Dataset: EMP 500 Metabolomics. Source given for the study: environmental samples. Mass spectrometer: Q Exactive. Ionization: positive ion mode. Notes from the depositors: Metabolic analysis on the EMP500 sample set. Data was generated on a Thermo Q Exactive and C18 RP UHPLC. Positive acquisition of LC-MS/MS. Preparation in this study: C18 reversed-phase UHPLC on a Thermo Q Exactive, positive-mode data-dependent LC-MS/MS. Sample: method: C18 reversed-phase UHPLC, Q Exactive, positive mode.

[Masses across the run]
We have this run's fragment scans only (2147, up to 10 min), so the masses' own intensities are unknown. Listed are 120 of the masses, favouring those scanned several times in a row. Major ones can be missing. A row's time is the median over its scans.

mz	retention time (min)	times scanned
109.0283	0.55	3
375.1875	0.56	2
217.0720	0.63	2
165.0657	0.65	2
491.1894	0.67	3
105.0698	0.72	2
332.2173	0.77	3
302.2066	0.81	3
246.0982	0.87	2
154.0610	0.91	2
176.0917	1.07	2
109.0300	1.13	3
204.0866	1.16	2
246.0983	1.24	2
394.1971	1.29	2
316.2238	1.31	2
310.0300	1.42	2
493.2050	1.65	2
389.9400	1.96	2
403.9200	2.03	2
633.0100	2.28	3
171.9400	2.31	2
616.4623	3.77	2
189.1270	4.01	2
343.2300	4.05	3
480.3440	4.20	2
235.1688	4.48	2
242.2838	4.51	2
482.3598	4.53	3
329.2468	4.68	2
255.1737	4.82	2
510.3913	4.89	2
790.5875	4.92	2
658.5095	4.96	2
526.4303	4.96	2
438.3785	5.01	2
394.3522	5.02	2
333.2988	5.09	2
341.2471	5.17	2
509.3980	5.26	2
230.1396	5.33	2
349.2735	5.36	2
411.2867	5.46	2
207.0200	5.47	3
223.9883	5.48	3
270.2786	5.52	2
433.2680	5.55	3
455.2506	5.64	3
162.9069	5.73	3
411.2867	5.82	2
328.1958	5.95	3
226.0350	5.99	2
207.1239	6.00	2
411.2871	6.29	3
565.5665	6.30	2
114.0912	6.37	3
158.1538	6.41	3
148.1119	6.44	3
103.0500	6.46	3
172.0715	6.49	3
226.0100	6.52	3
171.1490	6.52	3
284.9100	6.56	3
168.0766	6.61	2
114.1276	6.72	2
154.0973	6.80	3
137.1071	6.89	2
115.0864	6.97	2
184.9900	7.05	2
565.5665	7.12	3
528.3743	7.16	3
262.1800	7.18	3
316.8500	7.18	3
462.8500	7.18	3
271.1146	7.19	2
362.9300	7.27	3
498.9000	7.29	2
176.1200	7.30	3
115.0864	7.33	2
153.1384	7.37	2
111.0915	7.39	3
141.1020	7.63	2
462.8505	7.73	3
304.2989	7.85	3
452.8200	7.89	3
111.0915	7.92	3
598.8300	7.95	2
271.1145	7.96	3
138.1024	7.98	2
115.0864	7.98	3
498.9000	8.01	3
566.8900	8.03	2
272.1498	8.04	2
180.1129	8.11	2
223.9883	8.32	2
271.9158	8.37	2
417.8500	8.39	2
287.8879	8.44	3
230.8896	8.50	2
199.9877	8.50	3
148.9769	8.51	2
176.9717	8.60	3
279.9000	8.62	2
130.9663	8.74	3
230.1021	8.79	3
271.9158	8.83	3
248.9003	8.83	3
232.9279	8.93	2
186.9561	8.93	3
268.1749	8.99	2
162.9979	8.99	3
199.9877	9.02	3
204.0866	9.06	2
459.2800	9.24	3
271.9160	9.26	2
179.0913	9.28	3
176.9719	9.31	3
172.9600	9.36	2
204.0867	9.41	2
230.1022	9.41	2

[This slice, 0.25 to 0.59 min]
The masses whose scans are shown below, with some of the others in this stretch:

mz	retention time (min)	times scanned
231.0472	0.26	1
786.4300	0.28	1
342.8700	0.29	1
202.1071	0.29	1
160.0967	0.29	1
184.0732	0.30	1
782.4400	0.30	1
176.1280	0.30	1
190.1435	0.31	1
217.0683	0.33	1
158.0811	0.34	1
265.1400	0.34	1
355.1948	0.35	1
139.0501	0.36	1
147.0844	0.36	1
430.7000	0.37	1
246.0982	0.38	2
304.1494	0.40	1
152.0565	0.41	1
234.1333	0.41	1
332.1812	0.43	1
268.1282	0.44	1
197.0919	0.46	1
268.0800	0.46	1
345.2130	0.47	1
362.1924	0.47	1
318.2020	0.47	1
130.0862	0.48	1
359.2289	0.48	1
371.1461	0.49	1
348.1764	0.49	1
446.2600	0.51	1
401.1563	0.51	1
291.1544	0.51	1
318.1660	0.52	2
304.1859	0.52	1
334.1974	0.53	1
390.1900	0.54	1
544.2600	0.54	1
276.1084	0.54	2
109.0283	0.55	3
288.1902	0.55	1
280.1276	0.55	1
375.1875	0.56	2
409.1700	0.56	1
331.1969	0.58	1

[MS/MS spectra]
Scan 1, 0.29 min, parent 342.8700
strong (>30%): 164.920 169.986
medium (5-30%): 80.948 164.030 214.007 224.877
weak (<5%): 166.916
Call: Reads as inorganic or metal-containing ion. (p = 0.80)

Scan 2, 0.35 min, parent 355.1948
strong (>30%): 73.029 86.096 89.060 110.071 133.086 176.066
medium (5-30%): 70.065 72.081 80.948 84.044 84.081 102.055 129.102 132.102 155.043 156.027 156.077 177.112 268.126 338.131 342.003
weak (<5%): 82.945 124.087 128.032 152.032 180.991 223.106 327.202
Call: Small ions: 156.077 C6H10N3O2+, 133.086 C6H13O3+, 132.102 C6H14NO2+, 129.102 C6H13N2O+, 110.071 C5H8N3+, 102.055 C4H8NO2+, 89.060 C4H9O2+, 86.096 C5H12N+, 84.081 C5H10N+, 84.044 C4H6NO+, 73.029 C3H5O2+, 72.081 C4H10N+, 70.065 C4H8N+. Often a marker: 133.086 (polyethylene glycol unit), 110.071 (histidine immonium), 89.060 (polyethylene glycol unit); isomers are possible.

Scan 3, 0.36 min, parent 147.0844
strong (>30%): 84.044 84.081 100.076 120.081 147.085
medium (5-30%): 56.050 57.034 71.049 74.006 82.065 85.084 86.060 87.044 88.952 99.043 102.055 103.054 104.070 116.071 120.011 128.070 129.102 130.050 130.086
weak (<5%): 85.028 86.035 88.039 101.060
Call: Small ions: 84.081 C5H10N+, 71.049 C4H7O+, 57.034 C3H5O+. Often a marker: 84.081 (lysine or pipecolate immonium); isomers are possible.

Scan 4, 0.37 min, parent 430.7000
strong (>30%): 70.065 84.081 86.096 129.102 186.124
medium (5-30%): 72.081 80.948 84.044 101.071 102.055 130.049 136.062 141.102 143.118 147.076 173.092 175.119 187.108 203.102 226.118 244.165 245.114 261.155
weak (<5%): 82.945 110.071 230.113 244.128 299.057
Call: Small ions: 173.092 C7H13N2O3+, 147.076 C5H11N2O3+, 143.118 C7H15N2O+, 141.102 C7H13N2O+, 136.062 C5H6N5+, 130.049 C5H8NO3+, 129.102 C6H13N2O+, 102.055 C4H8NO2+, 101.071 C4H9N2O+, 86.096 C5H12N+, 84.081 C5H10N+, 84.044 C4H6NO+, 72.081 C4H10N+, 70.065 C4H8N+. Often a marker: 86.096 (leucine or isoleucine immonium), 84.081 (lysine or pipecolate immonium), 84.044 (glutamate or glutamine fragment); isomers are possible.

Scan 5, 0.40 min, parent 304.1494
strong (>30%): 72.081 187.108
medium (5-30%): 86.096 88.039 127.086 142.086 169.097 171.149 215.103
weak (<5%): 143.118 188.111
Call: Ion C12H22N3O6+, likely [M+H]+ of C12H21N3O6; structure open. (p = 0.97). Likely class: Polypeptides.
Annotated peaks:
- 215.103 C9H15N2O4+ loss of C3H7NO2
- 187.108 C8H15N2O3+ loss of C4H7NO3
- 171.149 C9H19N2O+ loss of C3H3NO5
- 169.097 C8H13N2O2+ loss of C4H9NO4
- 142.086 C7H12NO2+ loss of C5H10N2O4
- 127.086 C6H11N2O+ loss of C6H11NO5
- 88.039 C3H6NO2+
- 86.096 C5H12N+
- 72.081 C4H10N+

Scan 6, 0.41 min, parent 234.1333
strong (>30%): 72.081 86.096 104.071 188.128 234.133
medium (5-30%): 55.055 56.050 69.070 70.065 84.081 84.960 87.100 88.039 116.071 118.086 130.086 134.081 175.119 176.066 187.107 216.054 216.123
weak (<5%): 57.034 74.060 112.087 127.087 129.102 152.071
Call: Ion C10H20NO5+, likely [M+H]+ of C10H19NO5; structure open. (p = 0.90). Likely class: Carboxylic acids and derivatives.
Annotated peaks:
- 234.133 C10H20NO5+ (precursor)
- 216.123 C10H18NO4+ loss of H2O
- 188.128 C9H18NO3+ loss of CH2O2
- 134.081 C5H12NO3+ loss of C5H8O2
- 130.086 C6H12NO2+ loss of C4H8O3
- 118.086 C5H12NO2+ loss of C5H8O3
- 116.071 C5H10NO2+ loss of C5H10O3
- 104.071 C4H10NO2+ loss of C6H10O3
- 88.039 C3H6NO2+ loss of C7H14O3
- 86.096 C5H12N+ loss of C5H8O5
- 84.081 C5H10N+ loss of C5H10O5
- 72.081 C4H10N+ loss of C6H10O5
- 70.065 C4H8N+ loss of C6H12O5
- 69.070 C5H9+ loss of C5H11NO5
- 57.034 C3H5O+ loss of C7H15NO4
- 56.050 C3H6N+ loss of C7H14O5
- 55.055 C4H7+ loss of C6H13NO5
Structure candidates for C10H19NO5 [M+H]+, most likely first:
- CC(C)CC(NC(C(=O)O)C(C)O)C(=O)O 0.46
- something else 0.54

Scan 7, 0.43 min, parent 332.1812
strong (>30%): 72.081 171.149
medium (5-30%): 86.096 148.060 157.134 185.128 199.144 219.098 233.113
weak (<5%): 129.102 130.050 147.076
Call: Ion C14H26N3O6+, likely [M+H]+ of C14H25N3O6; structure open. (p = 0.98).
Annotated peaks:
- 233.113 C9H17N2O5+ loss of C5H9NO
- 219.098 C8H15N2O5+ loss of C6H11NO
- 199.144 C10H19N2O2+ loss of C4H7NO4
- 185.128 C9H17N2O2+ loss of C5H9NO4
- 171.149 C9H19N2O+ loss of C5H7NO5
- 157.134 C8H17N2O+ loss of C6H9NO5
- 148.060 C5H10NO4+ loss of C9H16N2O2
- 147.076 C5H11N2O3+ loss of C9H15NO3
- 130.050 C5H8NO3+
- 86.096 C5H12N+
- 72.081 C4H10N+
Structure candidates for C14H25N3O6 [M+H]+, most likely first:
- Val-Val-Asp, CC(C)C(N)C(=O)NC(C(=O)NC(CC(=O)O)C(=O)O)C(C)C 0.16
- something else 0.84

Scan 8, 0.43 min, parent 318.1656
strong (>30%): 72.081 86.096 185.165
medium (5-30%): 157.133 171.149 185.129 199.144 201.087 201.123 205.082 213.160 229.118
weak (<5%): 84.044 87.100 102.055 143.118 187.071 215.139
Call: Ion C13H24N3O6+, likely [M+H]+ of C13H23N3O6; structure open. (p = 0.98).
Annotated peaks:
- 229.118 C10H17N2O4+ loss of C3H7NO2
- 213.160 C11H21N2O2+ loss of C2H3NO4
- 205.082 C7H13N2O5+ loss of C6H11NO
- 201.123 C9H17N2O3+ loss of C4H7NO3
- 201.087 C8H13N2O4+ loss of C5H11NO2
- 199.144 C10H19N2O2+ loss of C3H5NO4
- 187.071 C7H11N2O4+ loss of C6H13NO2
- 185.165 C10H21N2O+ loss of C3H3NO5
- 185.129 C9H17N2O2+ loss of C4H7NO4
- 171.149 C9H19N2O+ loss of C4H5NO5
- 157.133 C8H17N2O+ loss of C5H7NO5
- 102.055 C4H8NO2+
- 86.096 C5H12N+
- 72.081 C4H10N+
Structure candidates for C13H23N3O6 [M+H]+, most likely first:
- Ala-Val-Glu, CC(N)C(=O)NC(C(=O)NC(CCC(=O)O)C(=O)O)C(C)C 0.09
- Val-Ala-Glu, CC(NC(=O)C(N)C(C)C)C(=O)NC(CCC(=O)O)C(=O)O 0.07
- Gly-Ile-Glu, CCC(C)C(NC(=O)CN)C(=O)NC(CCC(=O)O)C(=O)O 0.03
- something else 0.81

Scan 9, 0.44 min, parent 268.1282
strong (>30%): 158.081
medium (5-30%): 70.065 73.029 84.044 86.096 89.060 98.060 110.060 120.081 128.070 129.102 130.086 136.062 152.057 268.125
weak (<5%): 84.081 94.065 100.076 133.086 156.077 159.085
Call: Best ion formula, uncertain: C12H18N3O4+. (p = 0.58).
Annotated peaks:
- 158.081 C7H12NO3+ loss of C5H6N2O
- 156.077 C6H10N3O2+ loss of C6H8O2
- 130.086 C6H12NO2+ loss of C6H6N2O2
- 129.102 C6H13N2O+ loss of C6H5NO3
- 128.070 C6H10NO2+ loss of C6H8N2O2
- 120.081 C8H10N+ loss of C4H8N2O4
- 110.060 C6H8NO+ loss of C6H10N2O3
- 98.060 C5H8NO+ loss of C7H10N2O3
- 94.065 C6H8N+ loss of C6H10N2O4
- 89.060 C4H9O2+ loss of C8H9N3O2
- 86.096 C5H12N+ loss of C7H6N2O4
- 84.081 C5H10N+ loss of C7H8N2O4
- 84.044 C4H6NO+ loss of C8H12N2O3
- 73.029 C3H5O2+ loss of C9H13N3O2
- 70.065 C4H8N+ loss of C8H10N2O4

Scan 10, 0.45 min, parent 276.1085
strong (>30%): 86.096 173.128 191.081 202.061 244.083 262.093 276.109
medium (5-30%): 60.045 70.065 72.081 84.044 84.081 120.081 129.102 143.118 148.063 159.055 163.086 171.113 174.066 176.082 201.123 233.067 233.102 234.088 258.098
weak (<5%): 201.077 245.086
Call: Ion C12H14N5O3+, likely [M+H]+ of C12H13N5O3; structure open. (p = 0.92).
Annotated peaks:
- 276.109 C12H14N5O3+ (precursor)
- 262.093 C11H12N5O3+ loss of CH2
- 258.098 C12H12N5O2+ loss of H2O
- 244.083 C11H10N5O2+ loss of CH4O
- 234.088 C11H12N3O3+ loss of CH2N2
- 233.102 C11H13N4O2+ loss of HNCO
- 233.067 C10H9N4O3+ loss of C2H5N
- 202.061 C10H8N3O2+ loss of C2H6N2O
- 201.077 C10H9N4O+ loss of C2H5NO2
- 191.081 C10H11N2O2+ loss of C2H3N3O
- 176.082 C9H10N3O+ loss of C3H4N2O2
- 174.066 C9H8N3O+ loss of C3H6N2O2
- 163.086 C9H11N2O+ loss of C3H3N3O2
- 159.055 C9H7N2O+ loss of C3H7N3O2
- 148.063 C8H8N2O+•
- 120.081 C8H10N+ loss of C4H4N4O3
- 84.081 C5H10N+ loss of C7H4N4O3
- 84.044 C4H6NO+ loss of C8H8N4O2
- 72.081 C4H10N+
- 70.065 C4H8N+
- 60.045 C2H6NO+

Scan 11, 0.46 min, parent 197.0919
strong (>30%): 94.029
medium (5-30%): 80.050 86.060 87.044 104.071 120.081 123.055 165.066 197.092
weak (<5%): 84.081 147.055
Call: Composition C9H13N2O3+; not identified further. (p = 0.99).
Annotated peaks:
- 197.092 C9H13N2O3+ (precursor)
- 165.066 C8H9N2O2+ loss of CH4O
- 147.055 C8H7N2O+
- 123.055 C6H7N2O+ loss of C3H6O2
- 120.081 C8H10N+ loss of CH3NO3
- 104.071 C4H10NO2+ loss of C5H3NO
- 94.029 C5H4NO+ loss of C4H9NO2
- 87.044 C4H7O2+ loss of C5H6N2O
- 86.060 C4H8NO+ loss of C5H5NO2
- 80.050 C5H6N+ loss of C4H7NO3

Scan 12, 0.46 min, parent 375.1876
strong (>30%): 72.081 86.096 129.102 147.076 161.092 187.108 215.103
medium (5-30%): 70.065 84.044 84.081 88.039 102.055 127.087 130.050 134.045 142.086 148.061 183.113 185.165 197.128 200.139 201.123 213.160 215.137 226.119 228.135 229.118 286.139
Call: Ion C15H27N4O7+, likely [M+H]+ of C15H26N4O7; structure open. (p = 0.92).
Annotated peaks:
- 286.139 C12H20N3O5+ loss of C3H7NO2
- 229.118 C10H17N2O4+ loss of C5H10N2O3
- 228.135 C10H18N3O3+ loss of C5H9NO4
- 226.119 C10H16N3O3+ loss of C5H11NO4
- 215.103 C9H15N2O4+ loss of C6H12N2O3
- 213.160 C11H21N2O2+ loss of C4H6N2O5
- 201.123 C9H17N2O3+ loss of C6H10N2O4
- 200.139 C9H18N3O2+ loss of C6H9NO5
- 197.128 C10H17N2O2+ loss of C5H10N2O5
- 187.108 C8H15N2O3+ loss of C7H12N2O4
- 185.165 C10H21N2O+ loss of C5H6N2O6
- 183.113 C9H15N2O2+ loss of C6H12N2O5
- 161.092 C6H13N2O3+
- 148.061 C5H10NO4+
- 147.076 C5H11N2O3+
- 142.086 C7H12NO2+
- 134.045 C4H8NO4+
- 130.050 C5H8NO3+
- 129.102 C6H13N2O+
- 127.087 C6H11N2O+
- 102.055 C4H8NO2+
- 88.039 C3H6NO2+
- 86.096 C5H12N+
- 84.081 C5H10N+
- 84.044 C4H6NO+
- 72.081 C4H10N+
- 70.065 C4H8N+

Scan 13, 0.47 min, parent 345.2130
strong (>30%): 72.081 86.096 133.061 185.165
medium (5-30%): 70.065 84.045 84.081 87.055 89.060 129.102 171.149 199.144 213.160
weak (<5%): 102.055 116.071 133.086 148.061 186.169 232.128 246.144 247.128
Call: Ion C15H29N4O5+, likely [M+H]+ of C15H28N4O5; structure open. (p = 0.97).
Annotated peaks:
- 213.160 C11H21N2O2+ loss of C4H8N2O3
- 199.144 C10H19N2O2+ loss of C5H10N2O3
- 185.165 C10H21N2O+ loss of C5H8N2O4
- 171.149 C9H19N2O+ loss of C6H10N2O4
- 148.061 C5H10NO4+ loss of C10H19N3O
- 133.086 C6H13O3+
- 133.061 C4H9N2O3+
- 129.102 C6H13N2O+
- 89.060 C4H9O2+
- 87.055 C3H7N2O+
- 86.096 C5H12N+
- 84.081 C5H10N+
- 84.045 C4H6NO+
- 72.081 C4H10N+
- 70.065 C4H8N+
Structure candidates for C15H28N4O5 [M+H]+, most likely first:
- Val-Leu-Asn, CC(C)CC(NC(=O)C(N)C(C)C)C(=O)NC(CC(N)=O)C(=O)O 0.21
- Val-Ile-Asn, CCC(C)C(NC(=O)C(N)C(C)C)C(=O)NC(CC(N)=O)C(=O)O 0.08
- something else 0.71

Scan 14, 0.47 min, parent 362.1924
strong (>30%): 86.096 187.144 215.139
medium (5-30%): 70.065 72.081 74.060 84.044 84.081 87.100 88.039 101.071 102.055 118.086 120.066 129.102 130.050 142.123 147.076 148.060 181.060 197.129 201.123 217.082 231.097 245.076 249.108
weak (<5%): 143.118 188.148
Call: Ion C15H28N3O7+, likely [M+H]+ of C15H27N3O7; structure open. (p = 0.99). Likely class: Polypeptides.
Annotated peaks:
- 249.108 C9H17N2O6+ loss of C6H11NO
- 245.076 C9H13N2O6+ loss of C6H15NO
- 231.097 C9H15N2O5+ loss of C6H13NO2
- 217.082 C8H13N2O5+ loss of C7H15NO2
- 215.139 C10H19N2O3+ loss of C5H9NO4
- 201.123 C9H17N2O3+ loss of C6H11NO4
- 197.129 C10H17N2O2+ loss of C5H11NO5
- 187.144 C9H19N2O2+ loss of C6H9NO5
- 181.060 C8H9N2O3+
- 148.060 C5H10NO4+
- 147.076 C5H11N2O3+
- 143.118 C7H15N2O+
- 142.123 C8H16NO+
- 130.050 C5H8NO3+
- 129.102 C6H13N2O+
- 120.066 C4H10NO3+
- 118.086 C5H12NO2+
- 102.055 C4H8NO2+
- 101.071 C4H9N2O+
- 88.039 C3H6NO2+
- 86.096 C5H12N+
- 84.081 C5H10N+
- 84.044 C4H6NO+
- 74.060 C3H8NO+
- 72.081 C4H10N+
- 70.065 C4H8N+
Structure candidates for C15H27N3O7 [M+H]+, most likely first:
- Leu-Thr-Glu, CC(C)CC(N)C(=O)NC(C(=O)NC(CCC(=O)O)C(=O)O)C(C)O 0.12
- Ile-Thr-Glu, CCC(C)C(N)C(=O)NC(C(=O)NC(CCC(=O)O)C(=O)O)C(C)O 0.09
- something else 0.79

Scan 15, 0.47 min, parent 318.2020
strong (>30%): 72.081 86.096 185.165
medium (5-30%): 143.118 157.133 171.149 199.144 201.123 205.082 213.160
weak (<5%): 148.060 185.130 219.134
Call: Ion C14H28N3O5+, likely [M+H]+ of C14H27N3O5; structure open. (p = 0.98). Likely class: Polypeptides.
Annotated peaks:
- 219.134 C9H19N2O4+ loss of C5H9NO
- 213.160 C11H21N2O2+ loss of C3H7NO3
- 205.082 C7H13N2O5+ loss of C7H15N
- 201.123 C9H17N2O3+ loss of C5H11NO2
- 199.144 C10H19N2O2+ loss of C4H9NO3
- 185.165 C10H21N2O+ loss of C4H7NO4
- 171.149 C9H19N2O+ loss of C5H9NO4
- 157.133 C8H17N2O+ loss of C6H11NO4
- 148.060 C5H10NO4+ loss of C9H18N2O
- 143.118 C7H15N2O+ loss of C7H13NO4
- 86.096 C5H12N+
- 72.081 C4H10N+

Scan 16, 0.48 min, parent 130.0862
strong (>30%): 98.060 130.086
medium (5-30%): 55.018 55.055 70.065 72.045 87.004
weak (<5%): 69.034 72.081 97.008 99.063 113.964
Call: Ion C6H12NO2+, likely [M+H]+ of C6H11NO2; structure open. (p = 0.96).
Annotated peaks:
- 130.086 C6H12NO2+ (precursor)
- 98.060 C5H8NO+ loss of CH4O
- 72.045 C3H6NO+ loss of C3H6O
- 70.065 C4H8N+ loss of C2H4O2
- 69.034 C4H5O+ loss of C2H7NO
- 55.055 C4H7+ loss of C2H5NO2
- 55.018 C3H3O+ loss of C3H9NO

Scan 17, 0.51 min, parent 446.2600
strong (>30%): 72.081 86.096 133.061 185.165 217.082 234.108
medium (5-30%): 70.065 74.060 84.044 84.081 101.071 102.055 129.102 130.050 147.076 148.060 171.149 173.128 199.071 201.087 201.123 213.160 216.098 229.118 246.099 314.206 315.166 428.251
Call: Ion C19H36N5O7+, likely [M+H]+ of C19H35N5O7; structure open. (p = 0.98).
Annotated peaks:
- 428.251 C19H34N5O6+ loss of H2O
- 315.166 C13H23N4O5+ loss of C6H13NO2
- 314.206 C15H28N3O4+ loss of C4H8N2O3
- 234.108 C8H16N3O5+
- 229.118 C10H17N2O4+
- 217.082 C8H13N2O5+
- 216.098 C8H14N3O4+
- 213.160 C11H21N2O2+
- 201.123 C9H17N2O3+
- 201.087 C8H13N2O4+
- 199.071 C8H11N2O4+
- 185.165 C10H21N2O+
- 173.128 C8H17N2O2+
- 171.149 C9H19N2O+
- 148.060 C5H10NO4+
- 147.076 C5H11N2O3+
- 133.061 C4H9N2O3+
- 130.050 C5H8NO3+
- 129.102 C6H13N2O+
- 102.055 C4H8NO2+
- 101.071 C4H9N2O+
- 86.096 C5H12N+
- 84.081 C5H10N+
- 84.044 C4H6NO+
- 74.060 C3H8NO+
- 72.081 C4H10N+
- 70.065 C4H8N+

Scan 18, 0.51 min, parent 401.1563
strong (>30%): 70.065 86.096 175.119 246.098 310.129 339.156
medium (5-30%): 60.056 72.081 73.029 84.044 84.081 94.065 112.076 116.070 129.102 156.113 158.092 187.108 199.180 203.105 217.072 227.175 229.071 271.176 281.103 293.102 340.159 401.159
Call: Small ions: 158.092 C6H12N3O2+, 156.113 C7H14N3O+, 129.102 C6H13N2O+, 116.070 C5H10NO2+, 112.076 C6H10NO+, 94.065 C6H8N+, 86.096 C5H12N+, 84.081 C5H10N+, 84.044 C4H6NO+, 73.029 C3H5O2+, 72.081 C4H10N+, 70.065 C4H8N+. Often a marker: 86.096 (leucine or isoleucine immonium), 70.065 (proline immonium); isomers are possible. Ranked ion formulas (unconfirmed): C18H21N6O5+ 0.14.

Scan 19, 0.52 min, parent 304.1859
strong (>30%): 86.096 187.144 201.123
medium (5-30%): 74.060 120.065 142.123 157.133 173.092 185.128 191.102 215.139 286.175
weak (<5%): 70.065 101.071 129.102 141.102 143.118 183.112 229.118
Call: Ion C13H26N3O5+, likely [M+H]+ of C13H25N3O5; structure open. (p = 0.97). Likely class: Polypeptides.
Annotated peaks:
- 286.175 C13H24N3O4+ loss of H2O
- 215.139 C10H19N2O3+ loss of C3H7NO2
- 201.123 C9H17N2O3+ loss of C4H9NO2
- 191.102 C7H15N2O4+ loss of C6H11NO
- 187.144 C9H19N2O2+ loss of C4H7NO3
- 185.128 C9H17N2O2+ loss of C4H9NO3
- 173.092 C7H13N2O3+ loss of C6H13NO2
- 157.133 C8H17N2O+ loss of C5H9NO4
- 143.118 C7H15N2O+ loss of C6H11NO4
- 142.123 C8H16NO+ loss of C5H10N2O4
- 120.065 C4H10NO3+ loss of C9H16N2O2
- 101.071 C4H9N2O+
- 86.096 C5H12N+
- 74.060 C3H8NO+
Structure candidates for C13H25N3O5 [M+H]+, most likely first:
- Leu-Ala-Thr, CC(C)CC(N)C(=O)NC(C)C(=O)NC(C(=O)O)C(C)O 0.11
- something else 0.89

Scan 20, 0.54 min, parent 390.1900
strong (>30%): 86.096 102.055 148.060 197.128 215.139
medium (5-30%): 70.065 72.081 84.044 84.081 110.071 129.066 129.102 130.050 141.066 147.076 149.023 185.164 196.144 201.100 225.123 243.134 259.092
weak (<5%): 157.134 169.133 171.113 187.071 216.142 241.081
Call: Small ions: 147.076 C5H11N2O3+, 141.066 C6H9N2O2+, 130.050 C5H8NO3+, 129.102 C6H13N2O+, 129.066 C5H9N2O2+, 110.071 C5H8N3+, 102.055 C4H8NO2+, 86.096 C5H12N+, 84.081 C5H10N+, 84.044 C4H6NO+, 72.081 C4H10N+, 70.065 C4H8N+. Often a marker: 86.096 (leucine or isoleucine immonium), 84.044 (glutamate or glutamine fragment); isomers are possible.

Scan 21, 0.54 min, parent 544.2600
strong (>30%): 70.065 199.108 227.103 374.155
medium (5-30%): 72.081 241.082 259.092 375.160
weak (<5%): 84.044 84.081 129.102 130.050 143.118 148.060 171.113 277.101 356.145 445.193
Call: [M+H]+ of C23H37N5O10; a weak lead is CC(NC(=O)C(N)C(C)C)C(=O)N1CCCC1C(=O)NC(CCC(=O)O)C(=O)NC(CCC(=O)O)C(=O)O or something close to it. (p = 0.61). Likely class: Polypeptides.
Annotated peaks:
- 374.155 C15H24N3O8+ loss of C8H14N2O2
- 259.092 C10H15N2O6+
- 241.082 C10H13N2O5+
- 227.103 C10H15N2O4+
- 199.108 C9H15N2O3+
- 171.113 C8H15N2O2+
- 143.118 C7H15N2O+
- 84.044 C4H6NO+
- 72.081 C4H10N+
- 70.065 C4H8N+

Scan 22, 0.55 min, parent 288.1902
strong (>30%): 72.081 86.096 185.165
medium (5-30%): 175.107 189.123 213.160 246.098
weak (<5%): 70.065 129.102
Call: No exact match. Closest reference: Leucylvaline, CC(C)CC(N)C(=O)NC(C(=O)O)C(C)C ([M+H]+ 231.1703), shifted by +57.0215 (+C2H3NO). That gives C13H25N3O4 ([M+H]+). The scaffold is a hypothesis.
Annotated peaks:
- 189.123 C8H17N2O3+ loss of C5H9NO
- 185.165 C10H21N2O+ loss of C3H5NO3
- 175.107 C7H15N2O3+ loss of C6H11NO
- 129.102 C6H13N2O+ loss of C7H13NO3
- 86.096 C5H12N+
- 72.081 C4H10N+
- 70.065 C4H8N+

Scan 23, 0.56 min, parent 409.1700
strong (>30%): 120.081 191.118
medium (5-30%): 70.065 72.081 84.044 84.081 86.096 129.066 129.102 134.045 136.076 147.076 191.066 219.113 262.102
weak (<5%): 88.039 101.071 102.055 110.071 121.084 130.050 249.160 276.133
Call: Ion C18H25N4O7+, likely [M+H]+ of C18H24N4O7; structure open. (p = 0.98).
Annotated peaks:
- 262.102 C9H16N3O6+ loss of C9H9NO
- 219.113 C12H15N2O2+ loss of C6H10N2O5
- 191.118 C11H15N2O+
- 191.066 C6H11N2O5+
- 147.076 C5H11N2O3+
- 136.076 C8H10NO+
- 134.045 C4H8NO4+
- 130.050 C5H8NO3+
- 129.102 C6H13N2O+
- 129.066 C5H9N2O2+
- 120.081 C8H10N+
- 86.096 C5H12N+
- 84.081 C5H10N+
- 84.044 C4H6NO+
- 72.081 C4H10N+
- 70.065 C4H8N+
Structure candidates for C18H24N4O7 [M+H]+, most likely first:
- CC(NC(=O)C(N)Cc1ccccc1)C(=O)NCC(=O)NC(CC(=O)O)C(=O)O (in silico) 0.22
- something else 0.78

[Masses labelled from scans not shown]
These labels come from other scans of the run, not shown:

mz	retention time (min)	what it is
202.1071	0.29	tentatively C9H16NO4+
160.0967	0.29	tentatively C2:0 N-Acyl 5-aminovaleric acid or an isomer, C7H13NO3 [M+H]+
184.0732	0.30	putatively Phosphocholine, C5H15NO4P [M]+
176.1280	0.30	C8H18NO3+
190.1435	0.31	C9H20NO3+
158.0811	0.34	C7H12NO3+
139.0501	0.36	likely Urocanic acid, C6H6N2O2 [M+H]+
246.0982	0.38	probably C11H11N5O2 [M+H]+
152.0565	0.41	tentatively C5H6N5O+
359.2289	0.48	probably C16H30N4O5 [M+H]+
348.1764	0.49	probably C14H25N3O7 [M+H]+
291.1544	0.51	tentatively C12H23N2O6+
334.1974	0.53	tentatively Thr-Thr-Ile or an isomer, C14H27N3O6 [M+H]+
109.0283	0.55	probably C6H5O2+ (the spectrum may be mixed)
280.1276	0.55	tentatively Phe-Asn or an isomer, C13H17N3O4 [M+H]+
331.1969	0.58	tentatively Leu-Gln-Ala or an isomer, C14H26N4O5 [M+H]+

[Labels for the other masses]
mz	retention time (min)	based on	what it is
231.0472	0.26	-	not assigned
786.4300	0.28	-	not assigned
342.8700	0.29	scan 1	probably an inorganic or metal-containing ion
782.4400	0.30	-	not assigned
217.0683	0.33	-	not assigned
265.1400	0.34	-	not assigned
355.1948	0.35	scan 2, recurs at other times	not assigned (perhaps background, or a peak's tail)
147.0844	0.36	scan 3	not assigned
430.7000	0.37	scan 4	not assigned
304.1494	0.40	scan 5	probably C12H21N3O6 [M+H]+
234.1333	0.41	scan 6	probably C10H19NO5 [M+H]+
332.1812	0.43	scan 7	probably C14H25N3O6 [M+H]+
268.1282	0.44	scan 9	tentatively C12H18N3O4+
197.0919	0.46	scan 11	C9H13N2O3+
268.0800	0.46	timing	probably [M+Na]+ of the molecule that gives 246.0982 (C11H11N5O2)
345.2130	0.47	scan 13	probably C15H28N4O5 [M+H]+
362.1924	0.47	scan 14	probably C15H27N3O7 [M+H]+
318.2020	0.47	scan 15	probably C14H27N3O5 [M+H]+
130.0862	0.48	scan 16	probably C6H11NO2 [M+H]+
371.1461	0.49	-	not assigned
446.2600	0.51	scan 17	probably C19H35N5O7 [M+H]+
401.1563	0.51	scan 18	not assigned
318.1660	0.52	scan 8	probably C13H23N3O6 [M+H]+
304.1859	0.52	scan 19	probably C13H25N3O5 [M+H]+
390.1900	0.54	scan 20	not assigned
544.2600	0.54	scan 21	tentatively CC(NC(=O)C(N)C(C)C)C(=O)N1CCCC1C(=O)NC(CCC(=O)O)C(=O)NC(CCC(=O)O)C(=O)O or an isomer, C23H37N5O10 [M+H]+
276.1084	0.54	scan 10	probably C12H13N5O3 [M+H]+
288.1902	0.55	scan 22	probably C13H25N3O4 [M+H]+
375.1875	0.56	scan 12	probably C15H26N4O7 [M+H]+
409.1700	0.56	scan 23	probably C18H24N4O7 [M+H]+

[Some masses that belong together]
- At 0.38 min, 2 masses probably come from one molecule, C11H11N5O2: 246.0982 [M+H]+ and 268.0800 [M+Na]+.